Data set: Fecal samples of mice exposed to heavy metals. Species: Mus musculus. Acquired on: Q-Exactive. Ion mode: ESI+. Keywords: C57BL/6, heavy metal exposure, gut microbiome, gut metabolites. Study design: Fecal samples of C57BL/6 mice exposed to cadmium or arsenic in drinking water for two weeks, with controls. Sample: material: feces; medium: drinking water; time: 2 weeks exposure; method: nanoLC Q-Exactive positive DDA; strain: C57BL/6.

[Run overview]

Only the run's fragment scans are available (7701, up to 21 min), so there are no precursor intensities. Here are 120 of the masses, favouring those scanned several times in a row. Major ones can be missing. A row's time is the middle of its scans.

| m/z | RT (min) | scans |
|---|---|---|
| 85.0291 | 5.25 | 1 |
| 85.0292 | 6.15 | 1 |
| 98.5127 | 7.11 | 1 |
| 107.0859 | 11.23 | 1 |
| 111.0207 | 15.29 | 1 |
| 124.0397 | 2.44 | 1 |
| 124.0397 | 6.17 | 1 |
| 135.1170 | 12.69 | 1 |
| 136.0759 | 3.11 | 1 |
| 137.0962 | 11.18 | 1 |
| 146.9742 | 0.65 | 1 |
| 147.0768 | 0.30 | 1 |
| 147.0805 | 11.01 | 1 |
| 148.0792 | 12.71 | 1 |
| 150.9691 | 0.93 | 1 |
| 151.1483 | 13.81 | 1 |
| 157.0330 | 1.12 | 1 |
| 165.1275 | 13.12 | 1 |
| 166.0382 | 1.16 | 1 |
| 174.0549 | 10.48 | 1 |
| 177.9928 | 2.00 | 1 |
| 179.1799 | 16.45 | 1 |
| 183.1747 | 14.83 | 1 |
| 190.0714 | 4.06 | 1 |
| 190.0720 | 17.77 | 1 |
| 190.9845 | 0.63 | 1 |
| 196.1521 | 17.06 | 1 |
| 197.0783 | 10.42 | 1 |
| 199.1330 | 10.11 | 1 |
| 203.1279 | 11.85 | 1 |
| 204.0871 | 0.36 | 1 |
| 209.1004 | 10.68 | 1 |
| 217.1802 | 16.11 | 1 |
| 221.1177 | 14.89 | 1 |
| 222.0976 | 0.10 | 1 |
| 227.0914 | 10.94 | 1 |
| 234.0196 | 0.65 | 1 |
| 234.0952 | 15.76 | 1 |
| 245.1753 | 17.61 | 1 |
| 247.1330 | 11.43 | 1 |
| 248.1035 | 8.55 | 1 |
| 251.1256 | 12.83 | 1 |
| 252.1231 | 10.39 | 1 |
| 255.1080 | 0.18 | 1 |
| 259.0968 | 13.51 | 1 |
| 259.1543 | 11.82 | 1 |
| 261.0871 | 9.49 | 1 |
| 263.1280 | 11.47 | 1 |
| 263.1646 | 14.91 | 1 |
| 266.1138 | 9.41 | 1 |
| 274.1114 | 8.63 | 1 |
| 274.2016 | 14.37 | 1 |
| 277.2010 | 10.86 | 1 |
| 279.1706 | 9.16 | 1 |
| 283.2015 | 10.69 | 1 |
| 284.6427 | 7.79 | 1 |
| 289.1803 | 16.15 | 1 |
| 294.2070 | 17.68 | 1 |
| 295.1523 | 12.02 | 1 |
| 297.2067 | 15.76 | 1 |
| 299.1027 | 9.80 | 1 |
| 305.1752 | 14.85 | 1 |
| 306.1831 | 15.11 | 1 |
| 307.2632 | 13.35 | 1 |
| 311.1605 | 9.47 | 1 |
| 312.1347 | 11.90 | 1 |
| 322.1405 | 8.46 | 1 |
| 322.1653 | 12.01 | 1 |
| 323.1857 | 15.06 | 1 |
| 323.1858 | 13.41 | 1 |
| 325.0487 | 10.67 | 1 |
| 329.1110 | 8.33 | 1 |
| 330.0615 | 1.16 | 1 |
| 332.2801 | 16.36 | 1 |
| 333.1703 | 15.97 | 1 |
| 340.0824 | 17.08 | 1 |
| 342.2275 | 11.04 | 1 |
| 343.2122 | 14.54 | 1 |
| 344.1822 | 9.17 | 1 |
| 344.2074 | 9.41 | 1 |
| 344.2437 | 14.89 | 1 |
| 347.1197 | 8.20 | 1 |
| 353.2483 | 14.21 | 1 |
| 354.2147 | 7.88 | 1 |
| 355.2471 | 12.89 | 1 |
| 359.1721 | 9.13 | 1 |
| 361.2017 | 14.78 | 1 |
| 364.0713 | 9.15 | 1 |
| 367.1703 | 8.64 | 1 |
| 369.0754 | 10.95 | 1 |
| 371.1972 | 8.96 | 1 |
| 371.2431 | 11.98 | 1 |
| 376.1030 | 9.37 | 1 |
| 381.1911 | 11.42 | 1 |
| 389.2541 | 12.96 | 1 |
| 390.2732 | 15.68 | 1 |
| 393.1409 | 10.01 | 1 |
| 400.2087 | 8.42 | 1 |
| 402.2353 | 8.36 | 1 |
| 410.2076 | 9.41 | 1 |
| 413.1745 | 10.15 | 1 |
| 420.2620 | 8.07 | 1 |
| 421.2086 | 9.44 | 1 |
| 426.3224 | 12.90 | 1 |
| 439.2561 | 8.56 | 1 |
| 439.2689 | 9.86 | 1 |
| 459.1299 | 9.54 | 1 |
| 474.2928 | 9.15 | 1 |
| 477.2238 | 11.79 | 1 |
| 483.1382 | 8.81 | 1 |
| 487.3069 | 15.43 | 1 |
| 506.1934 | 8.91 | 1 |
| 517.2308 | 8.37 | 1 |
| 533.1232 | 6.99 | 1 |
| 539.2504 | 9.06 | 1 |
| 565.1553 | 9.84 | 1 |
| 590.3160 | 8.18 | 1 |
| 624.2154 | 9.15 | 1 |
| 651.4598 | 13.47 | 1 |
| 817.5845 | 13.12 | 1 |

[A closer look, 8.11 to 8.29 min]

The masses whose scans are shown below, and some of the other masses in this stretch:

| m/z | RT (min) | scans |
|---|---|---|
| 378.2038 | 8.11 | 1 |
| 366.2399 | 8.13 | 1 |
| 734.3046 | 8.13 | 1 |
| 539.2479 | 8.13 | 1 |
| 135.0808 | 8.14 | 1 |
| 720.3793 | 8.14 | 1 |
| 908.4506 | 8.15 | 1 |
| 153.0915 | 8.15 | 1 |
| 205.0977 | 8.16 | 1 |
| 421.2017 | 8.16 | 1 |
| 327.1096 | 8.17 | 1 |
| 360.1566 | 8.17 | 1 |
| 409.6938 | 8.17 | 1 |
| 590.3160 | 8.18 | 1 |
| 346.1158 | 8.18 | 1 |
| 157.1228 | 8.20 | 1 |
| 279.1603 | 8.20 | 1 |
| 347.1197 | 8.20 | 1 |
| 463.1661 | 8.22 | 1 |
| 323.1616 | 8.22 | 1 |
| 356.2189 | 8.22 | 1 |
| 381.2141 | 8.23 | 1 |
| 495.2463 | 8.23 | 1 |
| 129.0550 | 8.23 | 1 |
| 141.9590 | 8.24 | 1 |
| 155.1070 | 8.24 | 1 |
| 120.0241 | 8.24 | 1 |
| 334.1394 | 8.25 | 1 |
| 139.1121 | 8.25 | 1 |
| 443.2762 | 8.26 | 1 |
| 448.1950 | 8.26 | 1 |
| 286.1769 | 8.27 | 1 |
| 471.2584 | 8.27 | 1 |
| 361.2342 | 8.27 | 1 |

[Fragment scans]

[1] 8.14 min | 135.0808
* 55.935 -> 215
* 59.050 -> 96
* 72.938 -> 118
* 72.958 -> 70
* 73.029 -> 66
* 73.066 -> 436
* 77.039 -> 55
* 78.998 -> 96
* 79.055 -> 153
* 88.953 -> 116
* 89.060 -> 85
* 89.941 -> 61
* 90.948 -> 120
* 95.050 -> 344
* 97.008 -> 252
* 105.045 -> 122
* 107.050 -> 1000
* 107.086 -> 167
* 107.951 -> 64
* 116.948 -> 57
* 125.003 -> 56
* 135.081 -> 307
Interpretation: Fragments: 107.086 C8H11+, 107.050 C7H7O+, 95.050 C6H7O+, 79.055 C6H7+. Composition C9H11O+; not identified further.

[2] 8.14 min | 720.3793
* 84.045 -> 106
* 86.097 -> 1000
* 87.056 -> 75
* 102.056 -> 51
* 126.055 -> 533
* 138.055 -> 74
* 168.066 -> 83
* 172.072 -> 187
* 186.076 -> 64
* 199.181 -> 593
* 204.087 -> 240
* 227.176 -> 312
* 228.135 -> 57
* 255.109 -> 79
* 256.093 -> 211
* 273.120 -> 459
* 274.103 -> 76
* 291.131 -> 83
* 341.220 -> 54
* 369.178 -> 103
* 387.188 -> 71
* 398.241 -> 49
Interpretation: Assigned product ions: 199.181 C11H23N2O+, 86.097 C5H12N+. Likely formula C30H53N7O13 ([M+H]+, ion C30H54N7O13+). Likely class: Polypeptides.

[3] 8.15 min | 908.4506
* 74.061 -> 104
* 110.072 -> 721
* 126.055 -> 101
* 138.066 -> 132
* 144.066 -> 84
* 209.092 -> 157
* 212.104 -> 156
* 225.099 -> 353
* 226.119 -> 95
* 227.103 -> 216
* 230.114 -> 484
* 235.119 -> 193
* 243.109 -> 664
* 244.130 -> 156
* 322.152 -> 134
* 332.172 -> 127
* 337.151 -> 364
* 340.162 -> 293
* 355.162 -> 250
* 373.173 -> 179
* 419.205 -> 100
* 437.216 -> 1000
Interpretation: By mass alone: 144.066 C6H10NO3+, 138.066 C6H8N3O+, 110.072 C5H8N3+, 74.061 C3H8NO+. Often a marker: 110.072 (histidine immonium); isomers are possible. Formula: undetermined. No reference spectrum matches.

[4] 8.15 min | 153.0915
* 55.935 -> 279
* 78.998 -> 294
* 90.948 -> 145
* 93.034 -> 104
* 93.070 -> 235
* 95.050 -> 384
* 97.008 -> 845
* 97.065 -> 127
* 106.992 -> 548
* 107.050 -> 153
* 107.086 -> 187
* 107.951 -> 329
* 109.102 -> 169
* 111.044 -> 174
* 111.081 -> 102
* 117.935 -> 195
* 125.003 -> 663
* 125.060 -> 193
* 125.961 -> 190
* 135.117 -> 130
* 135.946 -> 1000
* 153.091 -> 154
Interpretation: Neutral losses: C2H4 to 125.060, C3H6 to 111.044, CH2O2 to 107.086, C2H4O2 to 93.070. Composition C9H13O2+; not identified further. This ion alone may not settle the call. Some main peaks are unassigned, so the spectrum may be mixed.

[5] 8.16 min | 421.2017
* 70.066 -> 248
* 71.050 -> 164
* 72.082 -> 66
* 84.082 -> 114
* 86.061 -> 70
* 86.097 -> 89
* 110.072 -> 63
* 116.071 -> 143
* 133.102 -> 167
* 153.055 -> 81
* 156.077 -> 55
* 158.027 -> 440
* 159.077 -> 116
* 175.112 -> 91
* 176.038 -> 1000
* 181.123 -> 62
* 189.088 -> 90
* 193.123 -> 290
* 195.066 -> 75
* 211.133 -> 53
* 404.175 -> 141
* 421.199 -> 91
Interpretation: Neutral losses: NH3 to 404.175. Ranked ion formulas (unconfirmed): C18H33N2O7S+, score 0.60. Under C18H33N2O7S+: fragments: 193.123 C12H17O2+, 176.038 C6H10NO3S+, 158.027 C6H8NO2S+. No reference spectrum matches.

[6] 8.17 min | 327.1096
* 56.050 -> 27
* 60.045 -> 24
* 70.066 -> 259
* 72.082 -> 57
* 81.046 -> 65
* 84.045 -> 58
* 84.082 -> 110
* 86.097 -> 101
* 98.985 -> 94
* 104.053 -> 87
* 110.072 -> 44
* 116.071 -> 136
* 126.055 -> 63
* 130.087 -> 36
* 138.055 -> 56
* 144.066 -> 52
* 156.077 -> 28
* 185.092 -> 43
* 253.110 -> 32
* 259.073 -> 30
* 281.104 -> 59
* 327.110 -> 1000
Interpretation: Neutral losses: CH2O2 to 281.104, C2H2O3 to 253.110. Ranked ion formulas (unconfirmed): C16H15N4O4+, score 0.61. If right, neutral C16H14N4O4, [M+H]+. Under C16H15N4O4+: fragment formulas: 281.104 C15H13N4O2+, 138.055 C7H8NO2+, 126.055 C6H8NO2+, 84.045 C4H6NO+, 81.046 C4H5N2+, 70.066 C4H8N+. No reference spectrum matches.

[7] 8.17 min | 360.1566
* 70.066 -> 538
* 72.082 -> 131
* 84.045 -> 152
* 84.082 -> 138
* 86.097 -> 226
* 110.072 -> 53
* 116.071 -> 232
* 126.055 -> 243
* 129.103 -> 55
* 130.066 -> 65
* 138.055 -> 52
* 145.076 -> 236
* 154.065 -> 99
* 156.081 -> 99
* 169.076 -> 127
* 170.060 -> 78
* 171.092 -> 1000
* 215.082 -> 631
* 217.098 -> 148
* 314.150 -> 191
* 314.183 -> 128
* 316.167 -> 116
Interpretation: Assigned product ions: 215.082 C12H11N2O2+, 171.092 C11H11N2+, 145.076 C9H9N2+, 126.055 C6H8NO2+, 116.071 C5H10NO2+, 70.066 C4H8N+. Likely formula C18H21N3O5 ([M+H]+, ion C18H22N3O5+).
Structure candidates for C18H21N3O5 [M+H]+, most likely first:
  CC(C)C(NC(=O)C1Cc2c([nH]c3ccccc23)C(C(=O)O)N1)C(=O)O (in silico) (10%)
  none of these (90%)

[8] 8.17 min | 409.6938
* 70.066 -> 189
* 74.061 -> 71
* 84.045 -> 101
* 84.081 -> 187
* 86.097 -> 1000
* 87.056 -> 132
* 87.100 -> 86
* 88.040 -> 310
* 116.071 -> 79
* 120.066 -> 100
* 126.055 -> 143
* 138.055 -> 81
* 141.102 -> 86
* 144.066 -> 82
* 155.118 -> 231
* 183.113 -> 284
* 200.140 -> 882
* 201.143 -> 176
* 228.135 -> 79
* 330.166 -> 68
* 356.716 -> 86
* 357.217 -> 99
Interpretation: By mass alone: 88.040 C3H6NO2+, 87.056 C3H7N2O+, 86.097 C5H12N+, 84.081 C5H10N+, 70.066 C4H8N+. Often a marker: 86.097 (leucine or isoleucine immonium), 84.081 (lysine or pipecolate immonium), 70.066 (proline immonium); isomers are possible. Formula: undetermined. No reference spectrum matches.

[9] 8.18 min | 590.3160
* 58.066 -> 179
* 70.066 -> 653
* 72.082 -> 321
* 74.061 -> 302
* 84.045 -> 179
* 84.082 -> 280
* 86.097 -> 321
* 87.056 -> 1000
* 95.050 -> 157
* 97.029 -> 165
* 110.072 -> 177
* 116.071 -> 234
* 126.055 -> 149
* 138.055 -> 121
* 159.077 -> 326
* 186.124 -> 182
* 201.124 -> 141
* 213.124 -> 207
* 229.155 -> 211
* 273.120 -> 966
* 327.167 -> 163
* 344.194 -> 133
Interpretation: By mass alone: 159.077 C6H11N2O3+, 87.056 C3H7N2O+, 86.097 C5H12N+, 72.082 C4H10N+, 70.066 C4H8N+. Often a marker: 86.097 (leucine or isoleucine immonium), 70.066 (proline immonium); isomers are possible. Formula: undetermined. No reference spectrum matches.

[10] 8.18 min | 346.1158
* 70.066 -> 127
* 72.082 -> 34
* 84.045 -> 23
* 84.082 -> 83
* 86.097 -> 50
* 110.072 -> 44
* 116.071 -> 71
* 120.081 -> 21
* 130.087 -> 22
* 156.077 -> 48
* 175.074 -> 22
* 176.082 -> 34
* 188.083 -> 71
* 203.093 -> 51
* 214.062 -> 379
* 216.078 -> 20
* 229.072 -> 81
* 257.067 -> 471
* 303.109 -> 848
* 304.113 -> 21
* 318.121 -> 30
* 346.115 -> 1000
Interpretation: By mass alone: 156.077 C6H10N3O2+, 116.071 C5H10NO2+, 86.097 C5H12N+, 84.082 C5H10N+, 70.066 C4H8N+. Ranked ion formulas (unconfirmed): C15H16N5O5+, score 0.47. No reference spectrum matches.

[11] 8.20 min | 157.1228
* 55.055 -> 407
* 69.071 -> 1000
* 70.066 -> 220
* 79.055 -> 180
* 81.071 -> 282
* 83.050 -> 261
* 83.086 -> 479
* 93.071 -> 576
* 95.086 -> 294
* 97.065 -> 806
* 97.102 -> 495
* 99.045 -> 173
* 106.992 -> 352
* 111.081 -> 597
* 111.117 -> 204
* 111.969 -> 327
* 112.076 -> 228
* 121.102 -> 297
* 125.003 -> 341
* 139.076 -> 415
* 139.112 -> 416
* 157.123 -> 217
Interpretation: Neutral losses: H2O to 139.112, 2 H2O to 121.102, C2H6O to 111.081, C2H4O2 to 97.102. By mass alone: 111.081 C7H11O+, 97.102 C7H13+, 97.065 C6H9O+, 83.086 C6H11+, 69.071 C5H9+. Formula: undetermined. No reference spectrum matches.

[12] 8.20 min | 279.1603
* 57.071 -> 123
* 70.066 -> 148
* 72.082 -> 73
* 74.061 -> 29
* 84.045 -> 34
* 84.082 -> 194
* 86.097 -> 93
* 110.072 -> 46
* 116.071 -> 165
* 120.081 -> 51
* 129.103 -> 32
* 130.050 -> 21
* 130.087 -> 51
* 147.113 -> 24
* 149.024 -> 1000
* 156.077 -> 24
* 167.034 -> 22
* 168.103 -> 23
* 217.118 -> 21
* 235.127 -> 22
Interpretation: By mass alone: 116.071 C5H10NO2+, 86.097 C5H12N+, 84.082 C5H10N+, 70.066 C4H8N+, 57.071 C4H9+. Often a marker: 84.082 (lysine or pipecolate immonium); isomers are possible. Formula: undetermined. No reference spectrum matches.

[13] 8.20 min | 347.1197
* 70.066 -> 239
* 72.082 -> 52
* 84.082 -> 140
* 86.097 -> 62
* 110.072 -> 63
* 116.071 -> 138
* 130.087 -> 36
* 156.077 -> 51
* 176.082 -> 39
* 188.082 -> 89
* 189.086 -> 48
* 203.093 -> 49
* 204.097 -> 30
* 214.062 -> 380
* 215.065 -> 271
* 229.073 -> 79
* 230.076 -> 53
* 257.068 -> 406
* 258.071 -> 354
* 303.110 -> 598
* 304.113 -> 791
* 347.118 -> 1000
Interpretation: By mass alone: 116.071 C5H10NO2+, 110.072 C5H8N3+, 86.097 C5H12N+, 84.082 C5H10N+, 70.066 C4H8N+. Often a marker: 84.082 (lysine or pipecolate immonium), 70.066 (proline immonium); isomers are possible. Formula: undetermined. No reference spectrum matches.

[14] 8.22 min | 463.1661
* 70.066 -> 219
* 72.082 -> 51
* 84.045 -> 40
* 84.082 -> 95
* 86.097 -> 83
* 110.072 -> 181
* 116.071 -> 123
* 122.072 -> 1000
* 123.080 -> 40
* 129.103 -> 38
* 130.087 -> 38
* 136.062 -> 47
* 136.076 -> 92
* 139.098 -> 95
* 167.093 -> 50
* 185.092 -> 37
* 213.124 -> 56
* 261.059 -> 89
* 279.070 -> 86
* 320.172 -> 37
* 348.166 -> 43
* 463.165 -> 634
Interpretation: Assigned product ions: 122.072 C6H8N3+, 110.072 C5H8N3+, 70.066 C4H8N+. Formula C19H20F2N8O4 ([M+H]+), rings plus double bonds: 13. No structure assigned.

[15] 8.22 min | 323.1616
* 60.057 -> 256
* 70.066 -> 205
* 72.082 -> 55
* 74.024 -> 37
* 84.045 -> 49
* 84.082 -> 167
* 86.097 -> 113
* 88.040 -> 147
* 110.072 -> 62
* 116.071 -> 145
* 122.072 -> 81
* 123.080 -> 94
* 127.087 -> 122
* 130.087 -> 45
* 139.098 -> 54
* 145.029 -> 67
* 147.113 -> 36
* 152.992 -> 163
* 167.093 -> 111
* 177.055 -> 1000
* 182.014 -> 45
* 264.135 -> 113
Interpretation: Peaks explained: 177.055 C10H9O3+, 84.082 C5H10N+, 70.066 C4H8N+. Likely formula C16H22N2O5 ([M+H]+, ion C16H23N2O5+).

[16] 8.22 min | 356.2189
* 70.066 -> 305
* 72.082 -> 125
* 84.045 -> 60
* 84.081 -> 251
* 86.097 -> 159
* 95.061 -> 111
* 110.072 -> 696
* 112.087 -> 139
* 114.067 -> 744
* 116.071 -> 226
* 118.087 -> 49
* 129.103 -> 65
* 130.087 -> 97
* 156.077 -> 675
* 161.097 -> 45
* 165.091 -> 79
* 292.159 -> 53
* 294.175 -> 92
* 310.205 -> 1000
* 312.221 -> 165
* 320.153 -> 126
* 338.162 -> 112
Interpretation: By mass alone: 156.077 C6H10N3O2+, 114.067 C4H8N3O+, 110.072 C5H8N3+, 84.081 C5H10N+, 70.066 C4H8N+. Often a marker: 110.072 (histidine immonium), 84.081 (lysine or pipecolate immonium), 70.066 (proline immonium); isomers are possible. Formula: undetermined. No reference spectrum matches.

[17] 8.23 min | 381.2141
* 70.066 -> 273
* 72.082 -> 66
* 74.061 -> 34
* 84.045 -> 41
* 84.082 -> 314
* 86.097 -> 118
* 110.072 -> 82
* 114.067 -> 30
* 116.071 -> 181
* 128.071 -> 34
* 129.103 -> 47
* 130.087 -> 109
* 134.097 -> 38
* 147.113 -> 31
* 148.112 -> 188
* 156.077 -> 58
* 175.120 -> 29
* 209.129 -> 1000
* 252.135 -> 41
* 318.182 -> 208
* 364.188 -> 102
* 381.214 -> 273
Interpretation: Neutral losses: NH3 to 364.188. Best ion formula, uncertain: C18H29N4O5+. This ion alone may not settle the call.

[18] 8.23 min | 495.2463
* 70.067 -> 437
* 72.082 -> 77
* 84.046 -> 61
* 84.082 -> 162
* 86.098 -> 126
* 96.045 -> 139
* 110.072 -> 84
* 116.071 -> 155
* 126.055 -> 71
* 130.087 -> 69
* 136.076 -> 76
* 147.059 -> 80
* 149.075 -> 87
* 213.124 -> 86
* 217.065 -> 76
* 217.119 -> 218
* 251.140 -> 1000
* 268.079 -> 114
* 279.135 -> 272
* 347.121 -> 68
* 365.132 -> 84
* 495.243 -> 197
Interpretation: By mass alone: 116.071 C5H10NO2+, 96.045 C5H6NO+. Formula: undetermined. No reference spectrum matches.

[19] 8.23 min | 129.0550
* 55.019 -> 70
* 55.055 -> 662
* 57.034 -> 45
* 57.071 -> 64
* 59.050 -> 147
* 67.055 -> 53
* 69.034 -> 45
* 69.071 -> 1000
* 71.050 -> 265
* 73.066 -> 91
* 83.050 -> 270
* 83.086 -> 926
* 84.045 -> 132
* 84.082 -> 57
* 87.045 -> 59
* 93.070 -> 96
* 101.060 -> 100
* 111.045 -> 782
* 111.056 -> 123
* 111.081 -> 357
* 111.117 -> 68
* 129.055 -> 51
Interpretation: Neutral losses: H2O to 111.045, CO to 101.060, CH2O2 to 83.050, C2H2O3 to 55.055. Likely formula C6H8O3 ([M+H]+, ion C6H9O3+).

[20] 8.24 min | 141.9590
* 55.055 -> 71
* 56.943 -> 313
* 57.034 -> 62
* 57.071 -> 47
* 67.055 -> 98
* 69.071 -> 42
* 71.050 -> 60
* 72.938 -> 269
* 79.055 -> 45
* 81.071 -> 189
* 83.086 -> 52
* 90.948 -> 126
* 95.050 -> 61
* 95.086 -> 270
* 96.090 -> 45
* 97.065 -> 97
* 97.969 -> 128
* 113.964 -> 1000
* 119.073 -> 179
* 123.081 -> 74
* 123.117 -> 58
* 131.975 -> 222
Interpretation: Probably not a sample metabolite as such: iron adduct ion, FeC3H4NO2+.

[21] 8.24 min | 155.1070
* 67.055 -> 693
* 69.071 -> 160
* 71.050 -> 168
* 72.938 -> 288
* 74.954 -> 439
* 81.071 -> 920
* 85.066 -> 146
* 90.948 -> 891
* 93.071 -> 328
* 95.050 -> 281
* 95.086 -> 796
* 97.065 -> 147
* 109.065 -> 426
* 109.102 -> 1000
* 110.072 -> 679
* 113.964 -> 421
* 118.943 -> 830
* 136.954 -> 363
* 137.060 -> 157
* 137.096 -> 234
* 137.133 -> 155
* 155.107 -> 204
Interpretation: Neutral losses: H2O to 137.096, CH2O2 to 109.102, C2H6O to 109.065, C2H4O2 to 95.086. Assigned ions: 109.102 C8H13+, 95.086 C7H11+, 81.071 C6H9+. Likely formula C9H14O2 ([M+H]+, ion C9H15O2+).

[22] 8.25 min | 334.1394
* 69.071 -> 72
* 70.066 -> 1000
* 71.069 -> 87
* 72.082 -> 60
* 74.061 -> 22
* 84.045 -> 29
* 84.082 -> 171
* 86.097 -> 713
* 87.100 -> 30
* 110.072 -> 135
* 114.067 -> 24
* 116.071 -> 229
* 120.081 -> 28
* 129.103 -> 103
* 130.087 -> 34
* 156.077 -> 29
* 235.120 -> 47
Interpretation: By mass alone: 116.071 C5H10NO2+, 110.072 C5H8N3+, 86.097 C5H12N+, 84.082 C5H10N+, 70.066 C4H8N+. Often a marker: 86.097 (leucine or isoleucine immonium), 84.082 (lysine or pipecolate immonium), 70.066 (proline immonium); isomers are possible. Ranked ion formulas (unconfirmed): C16H20N3O5+, score 0.09. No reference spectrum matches.

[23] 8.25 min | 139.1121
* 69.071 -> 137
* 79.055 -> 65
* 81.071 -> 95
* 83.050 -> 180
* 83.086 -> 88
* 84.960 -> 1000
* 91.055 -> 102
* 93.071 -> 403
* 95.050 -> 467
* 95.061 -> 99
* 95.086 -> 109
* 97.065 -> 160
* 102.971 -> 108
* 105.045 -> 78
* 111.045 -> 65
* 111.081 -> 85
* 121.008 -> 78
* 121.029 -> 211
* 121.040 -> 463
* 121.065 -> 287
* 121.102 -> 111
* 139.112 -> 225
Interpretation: Neutral losses: H2O to 121.102, C3H6 to 97.065, C2H6O to 93.071, C4H8 to 83.050. Assigned ions: 95.050 C6H7O+, 93.071 C7H9+. Composition C9H15O+; not identified further.

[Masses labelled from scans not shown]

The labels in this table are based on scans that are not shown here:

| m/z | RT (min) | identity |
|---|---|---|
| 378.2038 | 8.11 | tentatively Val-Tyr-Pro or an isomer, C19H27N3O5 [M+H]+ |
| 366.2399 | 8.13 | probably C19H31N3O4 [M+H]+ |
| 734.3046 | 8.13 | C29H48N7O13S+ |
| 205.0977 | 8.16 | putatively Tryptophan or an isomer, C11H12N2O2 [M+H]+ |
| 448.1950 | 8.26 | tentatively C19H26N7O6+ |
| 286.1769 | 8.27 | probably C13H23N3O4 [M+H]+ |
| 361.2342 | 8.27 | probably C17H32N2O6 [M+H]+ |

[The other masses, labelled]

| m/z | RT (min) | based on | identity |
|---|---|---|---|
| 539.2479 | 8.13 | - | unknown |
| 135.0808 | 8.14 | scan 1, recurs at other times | C9H11O+ (perhaps background, or a peak's tail) |
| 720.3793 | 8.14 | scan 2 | probably C30H53N7O13 [M+H]+ |
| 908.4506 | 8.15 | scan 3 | unknown |
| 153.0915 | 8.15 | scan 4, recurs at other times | probably C9H13O2+ (the spectrum may be mixed) (perhaps background, or a peak's tail) |
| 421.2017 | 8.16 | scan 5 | unknown |
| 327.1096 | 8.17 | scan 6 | unknown |
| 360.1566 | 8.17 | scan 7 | probably C18H21N3O5 [M+H]+ |
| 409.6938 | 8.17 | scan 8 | unknown |
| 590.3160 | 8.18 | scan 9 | unknown |
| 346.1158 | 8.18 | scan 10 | unknown |
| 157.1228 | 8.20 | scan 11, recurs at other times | unknown (perhaps background, or a peak's tail) |
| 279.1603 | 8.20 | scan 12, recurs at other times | unknown (perhaps background, or a peak's tail) |
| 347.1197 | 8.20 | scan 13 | unknown |
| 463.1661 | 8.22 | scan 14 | probably C19H20F2N8O4 [M+H]+ |
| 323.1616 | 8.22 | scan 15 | probably C16H22N2O5 [M+H]+ |
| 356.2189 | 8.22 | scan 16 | unknown |
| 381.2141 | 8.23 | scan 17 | tentatively C18H29N4O5+ |
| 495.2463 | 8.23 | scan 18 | unknown |
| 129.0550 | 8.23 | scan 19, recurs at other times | probably C6H8O3 [M+H]+ (perhaps background, or a peak's tail) |
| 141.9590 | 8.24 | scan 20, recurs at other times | probably an iron adduct ion (perhaps background, or a peak's tail) |
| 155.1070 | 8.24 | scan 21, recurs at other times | probably C9H14O2 [M+H]+ (perhaps background, or a peak's tail) |
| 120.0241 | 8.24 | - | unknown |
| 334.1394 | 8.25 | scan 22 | unknown |
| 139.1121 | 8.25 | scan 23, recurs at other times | probably C9H15O+ (perhaps background, or a peak's tail) |
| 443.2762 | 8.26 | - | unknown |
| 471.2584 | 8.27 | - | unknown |